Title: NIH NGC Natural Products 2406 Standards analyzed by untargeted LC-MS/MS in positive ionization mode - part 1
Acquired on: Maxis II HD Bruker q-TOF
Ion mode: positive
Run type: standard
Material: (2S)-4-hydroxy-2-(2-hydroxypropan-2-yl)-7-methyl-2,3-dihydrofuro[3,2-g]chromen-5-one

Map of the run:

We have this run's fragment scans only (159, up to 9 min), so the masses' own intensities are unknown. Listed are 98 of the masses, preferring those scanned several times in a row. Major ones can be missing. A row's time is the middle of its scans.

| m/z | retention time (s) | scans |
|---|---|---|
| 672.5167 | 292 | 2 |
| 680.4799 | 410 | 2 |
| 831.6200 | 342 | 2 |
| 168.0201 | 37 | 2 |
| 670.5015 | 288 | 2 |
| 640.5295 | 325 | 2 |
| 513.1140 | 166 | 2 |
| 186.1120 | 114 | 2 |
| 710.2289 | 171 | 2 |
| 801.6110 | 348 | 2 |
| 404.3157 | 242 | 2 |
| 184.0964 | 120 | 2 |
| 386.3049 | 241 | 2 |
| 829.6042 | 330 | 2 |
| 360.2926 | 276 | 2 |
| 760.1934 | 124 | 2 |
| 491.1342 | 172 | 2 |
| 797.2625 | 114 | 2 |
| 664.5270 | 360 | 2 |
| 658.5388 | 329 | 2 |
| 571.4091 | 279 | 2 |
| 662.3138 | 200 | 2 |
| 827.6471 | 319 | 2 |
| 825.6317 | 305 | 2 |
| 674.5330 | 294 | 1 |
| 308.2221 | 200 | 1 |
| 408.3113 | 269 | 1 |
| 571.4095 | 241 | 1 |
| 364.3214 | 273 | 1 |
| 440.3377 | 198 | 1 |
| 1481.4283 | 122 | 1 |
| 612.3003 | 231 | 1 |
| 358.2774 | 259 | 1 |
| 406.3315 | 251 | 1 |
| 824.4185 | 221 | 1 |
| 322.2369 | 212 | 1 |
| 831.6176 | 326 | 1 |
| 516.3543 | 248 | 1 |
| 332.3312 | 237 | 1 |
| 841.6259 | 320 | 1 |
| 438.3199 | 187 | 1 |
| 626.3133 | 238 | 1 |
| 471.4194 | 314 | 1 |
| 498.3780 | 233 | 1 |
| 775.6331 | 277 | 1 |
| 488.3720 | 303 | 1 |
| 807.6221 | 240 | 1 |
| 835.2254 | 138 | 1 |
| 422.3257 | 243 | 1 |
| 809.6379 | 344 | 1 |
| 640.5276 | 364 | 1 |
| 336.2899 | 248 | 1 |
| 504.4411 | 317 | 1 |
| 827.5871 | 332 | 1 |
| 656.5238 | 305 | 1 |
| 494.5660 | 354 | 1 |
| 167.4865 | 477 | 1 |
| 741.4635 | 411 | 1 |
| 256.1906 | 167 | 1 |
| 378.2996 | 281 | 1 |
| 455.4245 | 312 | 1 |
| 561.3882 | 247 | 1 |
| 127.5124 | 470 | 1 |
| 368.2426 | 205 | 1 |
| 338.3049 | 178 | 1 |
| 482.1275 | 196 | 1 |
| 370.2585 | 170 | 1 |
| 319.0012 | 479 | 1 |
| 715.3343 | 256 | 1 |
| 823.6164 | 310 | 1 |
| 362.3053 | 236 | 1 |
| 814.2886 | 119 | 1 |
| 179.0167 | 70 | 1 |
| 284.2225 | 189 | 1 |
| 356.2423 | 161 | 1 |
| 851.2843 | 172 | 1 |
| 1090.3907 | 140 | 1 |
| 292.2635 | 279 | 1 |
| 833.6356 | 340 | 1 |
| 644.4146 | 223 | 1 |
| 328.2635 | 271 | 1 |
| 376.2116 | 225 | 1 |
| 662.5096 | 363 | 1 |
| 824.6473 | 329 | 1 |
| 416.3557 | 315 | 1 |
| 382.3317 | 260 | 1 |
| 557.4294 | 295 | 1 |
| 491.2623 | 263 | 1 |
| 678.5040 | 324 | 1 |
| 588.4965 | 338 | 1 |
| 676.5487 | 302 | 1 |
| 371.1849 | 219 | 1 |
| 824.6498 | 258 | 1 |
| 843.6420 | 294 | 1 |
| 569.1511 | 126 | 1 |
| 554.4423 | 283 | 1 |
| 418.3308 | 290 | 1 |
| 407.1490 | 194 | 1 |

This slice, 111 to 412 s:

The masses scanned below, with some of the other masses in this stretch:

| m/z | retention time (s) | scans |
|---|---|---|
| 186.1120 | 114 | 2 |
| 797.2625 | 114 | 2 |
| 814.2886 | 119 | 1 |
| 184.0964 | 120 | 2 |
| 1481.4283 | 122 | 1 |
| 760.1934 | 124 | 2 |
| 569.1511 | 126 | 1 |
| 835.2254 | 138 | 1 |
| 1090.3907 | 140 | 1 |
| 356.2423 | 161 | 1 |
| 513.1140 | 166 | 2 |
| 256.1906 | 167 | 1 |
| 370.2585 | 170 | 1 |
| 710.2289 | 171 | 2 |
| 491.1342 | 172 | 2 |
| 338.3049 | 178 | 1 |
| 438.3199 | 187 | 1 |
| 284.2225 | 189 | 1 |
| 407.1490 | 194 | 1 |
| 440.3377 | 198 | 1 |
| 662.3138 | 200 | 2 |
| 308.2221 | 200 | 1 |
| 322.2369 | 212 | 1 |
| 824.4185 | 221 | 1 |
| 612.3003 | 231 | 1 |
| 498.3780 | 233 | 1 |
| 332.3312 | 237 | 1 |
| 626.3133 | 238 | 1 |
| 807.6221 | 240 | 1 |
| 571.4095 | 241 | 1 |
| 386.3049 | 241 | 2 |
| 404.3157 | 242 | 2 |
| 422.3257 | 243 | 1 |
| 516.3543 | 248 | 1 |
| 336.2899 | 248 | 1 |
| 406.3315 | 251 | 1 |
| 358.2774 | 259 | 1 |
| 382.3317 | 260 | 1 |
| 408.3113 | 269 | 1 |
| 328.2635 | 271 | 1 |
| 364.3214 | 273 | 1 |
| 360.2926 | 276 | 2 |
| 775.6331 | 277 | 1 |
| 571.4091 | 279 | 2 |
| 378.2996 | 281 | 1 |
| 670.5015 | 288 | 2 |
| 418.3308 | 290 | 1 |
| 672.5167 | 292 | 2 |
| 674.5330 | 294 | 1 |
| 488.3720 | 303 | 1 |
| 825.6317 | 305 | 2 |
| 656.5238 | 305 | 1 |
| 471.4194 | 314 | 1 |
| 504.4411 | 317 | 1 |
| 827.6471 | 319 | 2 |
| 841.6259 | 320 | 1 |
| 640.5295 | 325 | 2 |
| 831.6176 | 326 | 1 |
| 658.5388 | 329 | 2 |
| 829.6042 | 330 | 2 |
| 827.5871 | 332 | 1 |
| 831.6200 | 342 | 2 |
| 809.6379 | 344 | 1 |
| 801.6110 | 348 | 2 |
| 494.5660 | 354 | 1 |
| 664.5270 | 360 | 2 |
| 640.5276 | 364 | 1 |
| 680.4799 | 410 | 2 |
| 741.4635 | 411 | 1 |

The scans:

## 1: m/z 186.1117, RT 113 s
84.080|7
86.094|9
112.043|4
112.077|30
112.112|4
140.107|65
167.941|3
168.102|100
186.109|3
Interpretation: Likely formula C9H15NO3 ([M+H]+, ion C9H16NO3+). (p = 0.99).
Chance of each structure for C9H15NO3 [M+H]+: 35% 4-oxo-4-piperidin-1-ylbutanoic acid, O=C(O)CCC(=O)N1CCCCC1 | 65% something else
Assigned peaks: 84.080 C5H10N+ | 112.077 C6H10NO+ (loss of C3H6O2) | 140.107 C8H14NO+ (loss of CH2O2) | 168.102 C9H14NO2+ (loss of H2O)

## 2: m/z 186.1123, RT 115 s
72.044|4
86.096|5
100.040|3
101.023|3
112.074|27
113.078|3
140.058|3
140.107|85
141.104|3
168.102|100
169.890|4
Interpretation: Likely formula C9H15NO3 ([M+H]+, ion C9H16NO3+). (p = 0.99).
Chance of each structure for C9H15NO3 [M+H]+: 35% 4-oxo-4-piperidin-1-ylbutanoic acid, O=C(O)CCC(=O)N1CCCCC1 | 65% something else
Assigned peaks: 72.044 C3H6NO+ | 86.096 C5H12N+ | 112.074 C6H10NO+ (loss of C3H6O2) | 140.107 C8H14NO+ (loss of CH2O2) | 168.102 C9H14NO2+ (loss of H2O)

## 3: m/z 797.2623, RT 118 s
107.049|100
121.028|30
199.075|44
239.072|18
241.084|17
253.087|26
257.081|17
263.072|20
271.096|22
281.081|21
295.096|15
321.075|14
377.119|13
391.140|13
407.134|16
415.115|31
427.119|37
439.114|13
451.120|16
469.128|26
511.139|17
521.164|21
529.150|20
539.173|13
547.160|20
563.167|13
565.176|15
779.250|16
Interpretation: Likely OCC1OC(c2c(O)cc(C3C(c4ccc(O)cc4)OC(c4ccc(O)cc4)C3c3cc(O)c(C4OC(CO)C(O)C(O)C4O)c(O)c3)cc2O)C(O)C(O)C1O (C40H44O17, [M+H]+). (p = 0.89). Likely class: Stilbenes.
Chance of each structure for C40H44O17 [M+H]+: 89% OCC1OC(c2c(O)cc(C3C(c4ccc(O)cc4)OC(c4ccc(O)cc4)C3c3cc(O)c(C4OC(CO)C(O)C(O)C4O)c(O)c3)cc2O)C(O)C(O)C1O | 11% something else
Assigned peaks: 107.049 C7H7O+ | 121.028 C7H5O2+ | 199.075 C13H11O2+ | 239.072 C15H11O3+ | 241.084 C15H13O3+ | 253.087 C16H13O3+ | 257.081 C15H13O4+ | 263.072 C17H11O3+ | 271.096 C16H15O4+ | 281.081 C17H13O4+ | 295.096 C18H15O4+ | 321.075 C19H13O5+ | 407.134 C20H23O9+ | 439.114 C27H19O6+ | 469.128 C28H21O7+ | 521.164 C25H29O12+ | 563.167 C23H31O16+ | 779.250 C40H43O16+ (loss of H2O)

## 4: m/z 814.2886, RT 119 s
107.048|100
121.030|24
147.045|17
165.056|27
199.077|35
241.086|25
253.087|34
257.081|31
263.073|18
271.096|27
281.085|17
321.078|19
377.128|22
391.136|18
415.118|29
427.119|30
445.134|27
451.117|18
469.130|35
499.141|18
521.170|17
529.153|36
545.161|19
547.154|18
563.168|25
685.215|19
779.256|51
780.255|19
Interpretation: Appears at about the same time as scan 3, and the two masses fit one molecule, C40H44O17, as [M+H]+ there and [M+NH4]+ here. That would make the ion C40H48NO17+.
Assigned peaks: 107.048 C7H7O+ | 121.030 C7H5O2+ | 147.045 C9H7O2+ | 165.056 C9H9O3+ | 199.077 C13H11O2+ | 241.086 C15H13O3+ | 253.087 C16H13O3+ | 257.081 C15H13O4+ | 271.096 C16H15O4+ | 281.085 C10H17O9+ | 415.118 C25H19O6+ | 445.134 C19H25O12+ | 545.161 C27H29O12+ | 685.215 C34H37O15+ | 779.256 C40H43O16+ (loss of H2O + NH3) | 780.255 C39H42NO16+

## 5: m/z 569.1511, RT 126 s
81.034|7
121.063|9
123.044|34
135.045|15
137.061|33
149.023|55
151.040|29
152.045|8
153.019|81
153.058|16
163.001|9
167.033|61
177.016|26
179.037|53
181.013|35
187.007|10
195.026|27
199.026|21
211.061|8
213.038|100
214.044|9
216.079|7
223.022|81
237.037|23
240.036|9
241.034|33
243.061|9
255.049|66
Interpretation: Best ion formula, uncertain: C25H29O15+. (p = 0.79).
Assigned peaks: 81.034 C5H5O+ | 123.044 C7H7O2+ | 135.045 C8H7O2+ | 137.061 C8H9O2+ | 149.023 C8H5O3+ | 151.040 C8H7O3+ | 153.019 C7H5O4+ | 167.033 C8H7O4+ | 181.013 C8H5O5+ | 199.026 C8H7O6+ | 211.061 C10H11O5+ | 213.038 C9H9O6+ | 223.022 C10H7O6+ | 237.037 C11H9O6+ | 241.034 C10H9O7+ | 255.049 C11H11O7+

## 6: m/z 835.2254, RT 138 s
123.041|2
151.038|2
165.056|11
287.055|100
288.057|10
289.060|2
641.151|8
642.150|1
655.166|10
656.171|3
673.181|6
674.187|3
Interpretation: [M+K]+ of C40H44O17; a weak lead is OCC1OC(c2c(O)cc(C3C(c4ccc(O)cc4)OC(c4ccc(O)cc4)C3c3cc(O)c(C4OC(CO)C(O)C(O)C4O)c(O)c3)cc2O)C(O)C(O)C1O or something close to it. (p = 0.56).
Chance of each structure for C40H44O17 [M+K]+: 46% OCC1OC(c2c(O)cc(C3C(c4ccc(O)cc4)OC(c4ccc(O)cc4)C3c3cc(O)c(C4OC(CO)C(O)C(O)C4O)c(O)c3)cc2O)C(O)C(O)C1O | 54% something else
Assigned peaks: 165.056 C9H9O3+

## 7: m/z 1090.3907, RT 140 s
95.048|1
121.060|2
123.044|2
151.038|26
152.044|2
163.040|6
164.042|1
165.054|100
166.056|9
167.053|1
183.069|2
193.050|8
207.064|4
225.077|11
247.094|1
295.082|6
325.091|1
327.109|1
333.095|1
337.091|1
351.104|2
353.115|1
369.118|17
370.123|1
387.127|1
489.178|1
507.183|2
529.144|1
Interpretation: Likely formula C48H64O27 ([M+NH4]+, ion C48H68NO27+). (p = 0.91). Likely class: Saccharolipids.
Chance of each structure for C48H64O27 [M+NH4]+: 14% Oleonuezhenide, CC=C1C(OC2OC(CO)C(O)C(O)C2O)OC=C(C(=O)OC)C1CC(=O)OCC1OC(OCCc2ccc(O)cc2)C(OC(=O)CC2C(C(=O)OC)=COC(OC3OC(CO)C(O)C(O)C3O)C2=CC)C(O)C1O | 10% CC=C1C(OC2OC(CO)C(O)C(O)C2O)OC=C(C(=O)OC)C1CC(=O)OCC1OC(OCCc2ccc(O)cc2)C(O)C(O)C1OC(=O)CC1C(C(=O)OC)=COC(OC2OC(CO)C(O)C(O)C2O)C1=CC | 6% CC=C1C(OC2OC(CO)C(O)C(O)C2O)OC=C(C(=O)OC)C1CC(=O)Oc1ccc(CCOC2OC(CCC(=O)OC3C(C(=O)OC)=COC(OC4OC(CO)C(O)C(O)C4O)C3=CC)C(O)C(O)C2O)cc1 | 4% CC=C1C(OC2OC(CO)C(O)C(O)C2O)OC=C(C(=O)OC)C1CC(=O)OCCc1ccc(OC2OC(COC(=O)CC3C(C(=O)OC)=COC(OC4OC(CO)C(O)C(O)C4O)C3=CC)C(O)C(O)C2O)cc1 | 3% CC=C1C(OC2OC(CO)C(O)C(O)C2O)OC=C(C(=O)OC)C1CC(=O)OC1C(O)C(CO)OC(OC2OC=C(C(=O)OC)C(CC(=O)OCC3OC(OCCc4ccc(O)cc4)C(O)C(O)C3O)C2=CC)C1O | 63% something else
Assigned peaks: 151.038 C8H7O3+ | 163.040 C9H7O3+ | 165.054 C9H9O3+ | 193.050 C10H9O4+ | 207.064 C11H11O4+ | 225.077 C11H13O5+ | 295.082 C14H15O7+ | 369.118 C17H21O9+

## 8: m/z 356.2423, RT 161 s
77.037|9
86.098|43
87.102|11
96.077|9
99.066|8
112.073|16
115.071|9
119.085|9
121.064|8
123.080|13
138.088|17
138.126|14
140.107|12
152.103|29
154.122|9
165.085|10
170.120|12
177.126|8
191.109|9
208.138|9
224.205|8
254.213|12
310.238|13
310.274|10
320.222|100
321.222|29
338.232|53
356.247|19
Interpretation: Ion formula C19H34NO5+; adduct and structure open. (p = 0.97).
Assigned peaks: 77.037 C6H5+ | 86.098 C5H12N+ | 119.085 C9H11+ | 121.064 C8H9O+ | 123.080 C8H11O+ | 138.126 C9H16N+ | 140.107 C8H14NO+ | 154.122 C9H16NO+ | 177.126 C12H17O+ | 254.213 C15H28NO2+ | 310.238 C18H32NO3+ (loss of CH2O2) | 320.222 C19H30NO3+ (loss of 2 H2O) | 338.232 C19H32NO4+ (loss of H2O) | 356.247 precursor

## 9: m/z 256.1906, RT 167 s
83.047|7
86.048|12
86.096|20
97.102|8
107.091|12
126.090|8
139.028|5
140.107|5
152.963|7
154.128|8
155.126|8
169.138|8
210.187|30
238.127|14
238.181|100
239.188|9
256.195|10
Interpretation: Best ion formula, uncertain: C14H26NO3+. (p = 0.84).
Assigned peaks: 83.047 C5H7O+ | 86.096 C5H12N+ | 97.102 C7H13+ | 126.090 C7H12NO+ | 140.107 C8H14NO+ | 210.187 C13H24NO+ (loss of CH2O2) | 238.181 C14H24NO2+ (loss of H2O)

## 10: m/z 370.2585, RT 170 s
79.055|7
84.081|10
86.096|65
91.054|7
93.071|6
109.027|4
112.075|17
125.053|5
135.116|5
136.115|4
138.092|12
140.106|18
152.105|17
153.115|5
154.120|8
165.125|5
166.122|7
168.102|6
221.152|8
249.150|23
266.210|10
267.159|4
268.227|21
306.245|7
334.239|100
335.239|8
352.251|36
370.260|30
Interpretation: Likely formula C20H35NO5 ([M+H]+, ion C20H36NO5+). (p = 0.70).
Assigned peaks: 79.055 C6H7+ | 84.081 C5H10N+ | 86.096 C5H12N+ | 91.054 C7H7+ | 93.071 C7H9+ | 109.027 C6H5O2+ | 112.075 C6H10NO+ | 135.116 C10H15+ | 138.092 C8H12NO+ | 140.106 C8H14NO+ | 166.122 C10H16NO+ | 168.102 C9H14NO2+ | 221.152 C14H21O2+ | 266.210 C16H28NO2+ | 267.159 C15H23O4+ | 268.227 C16H30NO2+ | 306.245 C19H32NO2+ (loss of CH2O2 + H2O) | 334.239 C20H32NO3+ (loss of 2 H2O) | 352.251 C20H34NO4+ (loss of H2O) | 370.260 precursor

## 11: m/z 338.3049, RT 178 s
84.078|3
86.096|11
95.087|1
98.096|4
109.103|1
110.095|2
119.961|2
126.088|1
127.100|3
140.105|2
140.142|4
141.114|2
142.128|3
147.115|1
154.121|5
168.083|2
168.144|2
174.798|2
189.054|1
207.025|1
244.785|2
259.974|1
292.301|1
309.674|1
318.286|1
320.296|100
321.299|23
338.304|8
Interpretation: Best ion formula, uncertain: C21H40NO2+. (p = 0.79).
Assigned peaks: 86.096 C5H12N+ | 98.096 C6H12N+ | 154.121 C9H16NO+ | 320.296 C21H38NO+ (loss of H2O) | 338.304 precursor

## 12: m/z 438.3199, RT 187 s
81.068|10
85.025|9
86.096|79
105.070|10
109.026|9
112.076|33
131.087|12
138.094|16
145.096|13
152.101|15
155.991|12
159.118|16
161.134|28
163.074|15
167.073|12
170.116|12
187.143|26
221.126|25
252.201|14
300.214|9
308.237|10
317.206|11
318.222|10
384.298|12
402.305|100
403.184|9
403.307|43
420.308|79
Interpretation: Best ion formula, uncertain: C25H44NO5+. (p = 0.55).
Assigned peaks: 81.068 C6H9+ | 86.096 C5H12N+ | 105.070 C8H9+ | 112.076 C6H10NO+ | 131.087 C10H11+ | 159.118 C12H15+ | 161.134 C12H17+ | 163.074 C10H11O2+ | 170.116 C9H16NO2+ | 300.214 C16H30NO4+ | 308.237 C22H30N+ | 402.305 C25H40NO3+ (loss of 2 H2O) | 420.308 C25H42NO4+ (loss of H2O)

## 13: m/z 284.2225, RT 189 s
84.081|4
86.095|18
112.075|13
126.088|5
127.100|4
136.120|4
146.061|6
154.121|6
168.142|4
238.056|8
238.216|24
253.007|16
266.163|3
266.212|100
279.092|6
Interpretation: Best ion formula, uncertain: C16H30NO3+. (p = 0.75).
Assigned peaks: 86.095 C5H12N+ | 112.075 C6H10NO+ | 238.216 C15H28NO+ (loss of CH2O2) | 266.212 C16H28NO2+ (loss of H2O)

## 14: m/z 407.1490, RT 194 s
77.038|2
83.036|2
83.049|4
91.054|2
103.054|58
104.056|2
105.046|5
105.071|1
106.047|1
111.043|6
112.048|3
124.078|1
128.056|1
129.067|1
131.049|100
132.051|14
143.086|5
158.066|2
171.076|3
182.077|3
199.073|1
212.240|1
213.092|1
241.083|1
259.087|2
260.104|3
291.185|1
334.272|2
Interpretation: Ion formula C24H23O6+; adduct and structure open. (p = 0.99). Likely class: Cinnamic acids and derivatives.
Chance of each structure: 10% O=C(C=Cc1ccccc1)OC1COC2C(OC(=O)C=Cc3ccccc3)COC12 as [M+H]+ | 9% bis[(E)-3-phenylprop-2-enoyl] hexanedioate, O=C(C=Cc1ccccc1)OC(=O)CCCCC(=O)OC(=O)C=Cc1ccccc1 as [M+H]+ | 4% COC1OCC(OC(=O)C=Cc2ccccc2)C(O)C1OC(=O)C=Cc1ccccc1 as [M+H-H2O]+ | 77% something else
Assigned peaks: 83.049 C5H7O+ | 103.054 C8H7+ | 111.043 C6H7O2+ | 131.049 C9H7O+ | 143.086 C11H11+

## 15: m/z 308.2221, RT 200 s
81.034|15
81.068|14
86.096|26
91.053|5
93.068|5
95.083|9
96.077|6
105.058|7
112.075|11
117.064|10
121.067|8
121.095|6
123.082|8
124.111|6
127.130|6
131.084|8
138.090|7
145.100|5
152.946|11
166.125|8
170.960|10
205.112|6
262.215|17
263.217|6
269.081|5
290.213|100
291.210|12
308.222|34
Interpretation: Ion formula C18H30NO3+; adduct and structure open. (p = 0.97).
Chance of each structure for C18H29NO3 [M+H]+: 15% O=C(O)CC1(CN2CC3(CCCCC3)CC2=O)CCCCC1 | 85% something else
Assigned peaks: 81.034 C5H5O+ | 86.096 C5H12N+ | 91.053 C7H7+ | 93.068 C7H9+ | 112.075 C6H10NO+ | 121.067 C8H9O+ | 123.082 C8H11O+ | 124.111 C8H14N+ | 131.084 C10H11+ | 138.090 C8H12NO+ | 145.100 C11H13+ | 166.125 C10H16NO+ | 262.215 C17H28NO+ (loss of CH2O2) | 290.213 C18H28NO2+ (loss of H2O) | 308.222 precursor

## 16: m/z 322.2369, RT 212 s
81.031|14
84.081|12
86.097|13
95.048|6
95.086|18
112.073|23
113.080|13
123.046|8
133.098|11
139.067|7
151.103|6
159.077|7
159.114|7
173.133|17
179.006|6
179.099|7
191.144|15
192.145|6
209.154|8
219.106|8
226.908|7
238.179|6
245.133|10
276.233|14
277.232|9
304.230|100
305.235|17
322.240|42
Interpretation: Best ion formula, uncertain: C19H32NO3+. (p = 0.83).
Assigned peaks: 84.081 C5H10N+ | 86.097 C5H12N+ | 95.048 C6H7O+ | 95.086 C7H11+ | 123.046 C7H7O2+ | 173.133 C13H17+ | 191.144 C13H19O+ | 209.154 C13H21O2+ | 238.179 C14H24NO2+ (loss of C5H8O) | 276.233 C18H30NO+ (loss of CH2O2) | 304.230 C19H30NO2+ (loss of H2O) | 322.240 precursor

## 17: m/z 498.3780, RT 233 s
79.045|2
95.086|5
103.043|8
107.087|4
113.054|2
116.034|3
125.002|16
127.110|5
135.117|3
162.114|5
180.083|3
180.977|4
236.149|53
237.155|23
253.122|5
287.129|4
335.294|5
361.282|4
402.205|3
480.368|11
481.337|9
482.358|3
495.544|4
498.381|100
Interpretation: Best ion formula, uncertain: C28H52NO6+. (p = 0.54).
Assigned peaks: 95.086 C7H11+ | 107.087 C8H11+ | 116.034 C4H6NO3+ | 127.110 C8H15O+ | 135.117 C10H15+ | 162.114 C7H16NO3+ | 236.149 C10H22NO5+ | 253.122 C17H17O2+ | 335.294 C22H39O2+ | 480.368 C28H50NO5+ (loss of H2O) | 498.381 precursor

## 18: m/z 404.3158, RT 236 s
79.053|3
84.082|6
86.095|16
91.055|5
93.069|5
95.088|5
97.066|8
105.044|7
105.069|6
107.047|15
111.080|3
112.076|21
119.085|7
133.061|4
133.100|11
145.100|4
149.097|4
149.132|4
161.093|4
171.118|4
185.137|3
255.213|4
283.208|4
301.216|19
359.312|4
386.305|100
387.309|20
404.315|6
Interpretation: Ion formula C25H42NO3+; adduct and structure open. (p = 0.95).
Assigned peaks: 84.082 C5H10N+ | 86.095 C5H12N+ | 91.055 C7H7+ | 93.069 C7H9+ | 97.066 C6H9O+ | 105.069 C8H9+ | 107.047 C7H7O+ | 112.076 C6H10NO+ | 119.085 C9H11+ | 133.100 C10H13+ | 149.132 C11H17+ | 171.118 C13H15+ | 301.216 C20H29O2+ | 386.305 C25H40NO2+ (loss of H2O) | 404.315 precursor

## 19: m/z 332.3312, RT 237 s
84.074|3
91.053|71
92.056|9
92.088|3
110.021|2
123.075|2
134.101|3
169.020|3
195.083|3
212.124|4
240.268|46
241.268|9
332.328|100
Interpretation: Likely Benzyl-dimethyl-tetradecylammonium, CCCCCCCCCCCCCC[N+](C)(C)Cc1ccccc1 or a close isomer (C23H42N, [M]+). (p = 0.88). Likely class: Benzene and substituted derivatives. A better scan would help confirm this.
Assigned peaks: 91.053 C7H7+ | 240.268 C16H34N+ (loss of C7H8) | 332.328 precursor

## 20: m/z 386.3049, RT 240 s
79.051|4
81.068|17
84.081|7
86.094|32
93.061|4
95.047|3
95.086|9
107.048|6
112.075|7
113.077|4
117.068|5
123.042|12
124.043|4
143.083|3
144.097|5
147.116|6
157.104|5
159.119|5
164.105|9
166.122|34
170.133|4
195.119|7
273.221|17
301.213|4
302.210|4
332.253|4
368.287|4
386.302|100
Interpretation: Ion formula C25H40NO2+; adduct and structure open. This ion alone may not settle the call. (p = 0.90).
Assigned peaks: 81.068 C6H9+ | 84.081 C5H10N+ | 95.086 C7H11+ | 107.048 C7H7O+ | 112.075 C6H10NO+ | 117.068 C9H9+ | 147.116 C11H15+ | 166.122 C10H16NO+ | 195.119 C15H15+ | 273.221 C19H29O+ | 301.213 C20H29O2+ (loss of C5H11N) | 302.210 C19H28NO2+ (loss of C6H12) | 386.302 precursor

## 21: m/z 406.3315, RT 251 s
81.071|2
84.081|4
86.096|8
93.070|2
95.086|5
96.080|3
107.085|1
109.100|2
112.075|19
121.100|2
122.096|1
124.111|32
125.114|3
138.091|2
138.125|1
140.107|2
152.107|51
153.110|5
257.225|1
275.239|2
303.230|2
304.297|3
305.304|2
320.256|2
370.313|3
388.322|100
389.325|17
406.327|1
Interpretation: Probably FA 20:3;O2 amide of piperidine, C25H43NO3, as [M+H]+. (p = 0.89).
Assigned peaks: 86.096 C5H12N+ | 95.086 C7H11+ | 112.075 C6H10NO+ | 124.111 C8H14N+ | 152.107 C9H14NO+ | 388.322 C25H42NO2+ (loss of H2O) | 406.327 precursor

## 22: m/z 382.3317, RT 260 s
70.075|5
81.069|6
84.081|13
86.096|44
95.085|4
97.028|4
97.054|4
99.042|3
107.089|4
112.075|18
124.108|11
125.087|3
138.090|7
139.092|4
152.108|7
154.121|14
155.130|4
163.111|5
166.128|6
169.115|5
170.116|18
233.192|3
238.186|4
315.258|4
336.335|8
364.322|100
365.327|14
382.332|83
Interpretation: Likely formula C23H43NO3 ([M+H]+, ion C23H44NO3+). (p = 0.72).
Assigned peaks: 81.069 C6H9+ | 84.081 C5H10N+ | 86.096 C5H12N+ | 95.085 C7H11+ | 112.075 C6H10NO+ | 138.090 C8H12NO+ | 152.108 C9H14NO+ | 154.121 C9H16NO+ | 163.111 C11H15O+ | 364.322 C23H42NO2+ (loss of H2O) | 382.332 precursor

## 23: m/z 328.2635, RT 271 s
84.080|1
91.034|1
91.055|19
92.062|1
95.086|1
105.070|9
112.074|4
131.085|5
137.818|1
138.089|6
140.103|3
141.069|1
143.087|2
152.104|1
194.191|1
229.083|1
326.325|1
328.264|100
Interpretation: Best ion formula, uncertain: C22H34NO+. (p = 0.70).
Assigned peaks: 84.080 C5H10N+ | 91.055 C7H7+ | 95.086 C7H11+ | 105.070 C8H9+ | 112.074 C6H10NO+ | 131.085 C10H11+ | 141.069 C11H9+ | 143.087 C11H11+ | 194.191 C13H24N+ | 328.264 precursor

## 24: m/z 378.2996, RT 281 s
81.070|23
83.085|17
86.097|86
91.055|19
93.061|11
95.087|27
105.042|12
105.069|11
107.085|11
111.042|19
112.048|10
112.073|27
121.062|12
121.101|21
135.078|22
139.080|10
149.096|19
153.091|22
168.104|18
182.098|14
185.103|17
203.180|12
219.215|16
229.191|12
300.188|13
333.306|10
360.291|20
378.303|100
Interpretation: Best ion formula, uncertain: C23H40NO3+. (p = 0.85).
Assigned peaks: 81.070 C6H9+ | 83.085 C6H11+ | 86.097 C5H12N+ | 91.055 C7H7+ | 95.087 C7H11+ | 105.069 C8H9+ | 107.085 C8H11+ | 121.101 C9H13+ | 149.096 C10H13O+ | 153.091 C9H13O2+ | 168.104 C9H14NO2+ | 182.098 C13H12N+ | 203.180 C15H23+ | 360.291 C23H38NO2+ (loss of H2O) | 378.303 precursor

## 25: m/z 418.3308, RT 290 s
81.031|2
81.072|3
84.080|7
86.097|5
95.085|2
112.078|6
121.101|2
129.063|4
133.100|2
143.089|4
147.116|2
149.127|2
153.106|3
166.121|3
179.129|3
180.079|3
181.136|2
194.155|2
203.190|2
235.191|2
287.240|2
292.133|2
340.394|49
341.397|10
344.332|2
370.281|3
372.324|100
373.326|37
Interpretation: Best ion formula, uncertain: C26H44NO3+. (p = 0.57).
Assigned peaks: 84.080 C5H10N+ | 86.097 C5H12N+ | 112.078 C6H10NO+ | 372.324 C25H42NO+ (loss of CH2O2)

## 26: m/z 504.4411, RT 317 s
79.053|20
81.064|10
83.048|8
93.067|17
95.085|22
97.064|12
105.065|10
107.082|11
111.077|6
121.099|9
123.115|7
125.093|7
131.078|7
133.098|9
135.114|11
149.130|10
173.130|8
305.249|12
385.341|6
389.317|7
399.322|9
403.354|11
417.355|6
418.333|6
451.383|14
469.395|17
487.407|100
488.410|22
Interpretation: Best ion formula, uncertain: C32H58NO3+.

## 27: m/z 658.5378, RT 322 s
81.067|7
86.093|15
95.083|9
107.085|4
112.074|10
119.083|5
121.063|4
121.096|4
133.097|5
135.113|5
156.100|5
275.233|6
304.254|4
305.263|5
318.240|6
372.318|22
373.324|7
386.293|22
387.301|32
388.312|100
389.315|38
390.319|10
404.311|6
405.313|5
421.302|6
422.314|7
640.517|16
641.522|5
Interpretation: Best ion formula, uncertain: C41H72NO5+. Much of the strong signal is not assigned to this ion.

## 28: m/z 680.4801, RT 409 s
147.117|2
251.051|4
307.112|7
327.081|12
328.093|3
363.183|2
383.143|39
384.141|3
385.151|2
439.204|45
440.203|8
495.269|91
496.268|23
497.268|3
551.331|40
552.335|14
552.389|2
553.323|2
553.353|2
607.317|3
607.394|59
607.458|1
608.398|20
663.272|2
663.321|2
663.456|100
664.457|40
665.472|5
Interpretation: Ion formula C42H67NO4P+; adduct and structure open. (p = 0.94).
Assigned peaks: 383.143 C22H24O4P+ | 439.204 C26H32O4P+ | 440.203 C25H31NO4P+ | 495.269 C30H40O4P+ | 551.331 C34H48O4P+ | 607.394 C38H56O4P+ (loss of C4H11N) | 663.456 C42H64O4P+ (loss of NH3)

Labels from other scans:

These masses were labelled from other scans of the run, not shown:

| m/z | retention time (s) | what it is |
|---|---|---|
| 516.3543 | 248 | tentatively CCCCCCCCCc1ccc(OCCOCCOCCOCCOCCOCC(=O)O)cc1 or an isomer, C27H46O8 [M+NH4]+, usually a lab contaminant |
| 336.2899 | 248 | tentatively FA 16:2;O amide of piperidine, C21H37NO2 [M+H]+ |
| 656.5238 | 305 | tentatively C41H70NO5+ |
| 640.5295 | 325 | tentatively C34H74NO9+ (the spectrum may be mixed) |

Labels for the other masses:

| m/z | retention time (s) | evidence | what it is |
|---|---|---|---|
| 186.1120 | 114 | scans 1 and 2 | probably C9H15NO3 [M+H]+ |
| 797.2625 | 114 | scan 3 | likely OCC1OC(c2c(O)cc(C3C(c4ccc(O)cc4)OC(c4ccc(O)cc4)C3c3cc(O)c(C4OC(CO)C(O)C(O)C4O)c(O)c3)cc2O)C(O)C(O)C1O, C40H44O17 [M+H]+ |
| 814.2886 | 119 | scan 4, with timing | probably [M+NH4]+ of the molecule that gives 797.2625 (C40H44O17) |
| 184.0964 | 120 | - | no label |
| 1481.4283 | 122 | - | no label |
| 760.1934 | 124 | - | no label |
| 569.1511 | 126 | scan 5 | tentatively C25H29O15+ |
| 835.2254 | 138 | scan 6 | tentatively OCC1OC(c2c(O)cc(C3C(c4ccc(O)cc4)OC(c4ccc(O)cc4)C3c3cc(O)c(C4OC(CO)C(O)C(O)C4O)c(O)c3)cc2O)C(O)C(O)C1O or an isomer, C40H44O17 [M+K]+ |
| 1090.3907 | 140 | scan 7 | probably C48H64O27 [M+NH4]+ |
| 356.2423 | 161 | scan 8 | C19H34NO5+ |
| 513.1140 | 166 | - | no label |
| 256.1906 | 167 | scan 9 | tentatively C14H26NO3+ |
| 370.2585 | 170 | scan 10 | probably C20H35NO5 [M+H]+ |
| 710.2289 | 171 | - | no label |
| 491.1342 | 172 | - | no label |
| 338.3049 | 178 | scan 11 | tentatively C21H40NO2+ |
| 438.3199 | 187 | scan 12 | tentatively C25H44NO5+ |
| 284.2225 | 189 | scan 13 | tentatively C16H30NO3+ |
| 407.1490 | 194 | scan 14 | C24H23O6+ |
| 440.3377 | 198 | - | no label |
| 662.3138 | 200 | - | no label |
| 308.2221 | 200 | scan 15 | C18H30NO3+ |
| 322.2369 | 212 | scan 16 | tentatively C19H32NO3+ |
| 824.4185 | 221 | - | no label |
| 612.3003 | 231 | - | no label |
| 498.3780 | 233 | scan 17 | tentatively C28H52NO6+ |
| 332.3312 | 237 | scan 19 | likely Benzyl-dimethyl-tetradecylammonium or an isomer, C23H42N [M]+, usually a lab contaminant |
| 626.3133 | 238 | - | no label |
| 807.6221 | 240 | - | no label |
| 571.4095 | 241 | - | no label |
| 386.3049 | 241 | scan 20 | probably C25H40NO2+ |
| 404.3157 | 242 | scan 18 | C25H42NO3+ |
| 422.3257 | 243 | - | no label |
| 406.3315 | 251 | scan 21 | likely FA 20:3;O2 amide of piperidine, C25H43NO3 [M+H]+ |
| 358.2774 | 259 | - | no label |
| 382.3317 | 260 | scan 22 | probably C23H43NO3 [M+H]+ |
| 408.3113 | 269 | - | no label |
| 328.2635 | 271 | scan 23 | tentatively C22H34NO+ |
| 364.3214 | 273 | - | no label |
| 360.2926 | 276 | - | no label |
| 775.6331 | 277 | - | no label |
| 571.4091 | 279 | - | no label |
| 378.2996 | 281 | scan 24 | tentatively C23H40NO3+ |
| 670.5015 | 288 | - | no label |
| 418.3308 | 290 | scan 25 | tentatively C26H44NO3+ |
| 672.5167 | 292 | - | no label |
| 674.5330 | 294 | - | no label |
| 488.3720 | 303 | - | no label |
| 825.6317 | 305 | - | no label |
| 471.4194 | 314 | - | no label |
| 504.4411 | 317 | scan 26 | tentatively C32H58NO3+ |
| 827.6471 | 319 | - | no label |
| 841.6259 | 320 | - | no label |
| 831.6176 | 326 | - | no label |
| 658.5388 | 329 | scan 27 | tentatively C41H72NO5+ (the spectrum may be mixed) |
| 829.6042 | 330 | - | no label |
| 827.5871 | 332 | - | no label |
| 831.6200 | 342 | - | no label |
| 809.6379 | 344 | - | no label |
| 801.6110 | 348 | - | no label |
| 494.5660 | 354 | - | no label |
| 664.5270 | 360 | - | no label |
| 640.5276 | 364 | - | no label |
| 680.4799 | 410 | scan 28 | C42H67NO4P+ |
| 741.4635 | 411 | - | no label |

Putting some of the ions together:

- At 114 s, 2 masses probably come from one molecule, likely OCC1OC(c2c(O)cc(C3C(c4ccc(O)cc4)OC(c4ccc(O)cc4)C3c3cc(O)c(C4OC(CO)C(O)C(O)C4O)c(O)c3)cc2O)C(O)C(O)C1O (C40H44O17): 797.2625 [M+H]+ and 814.2886 [M+NH4]+.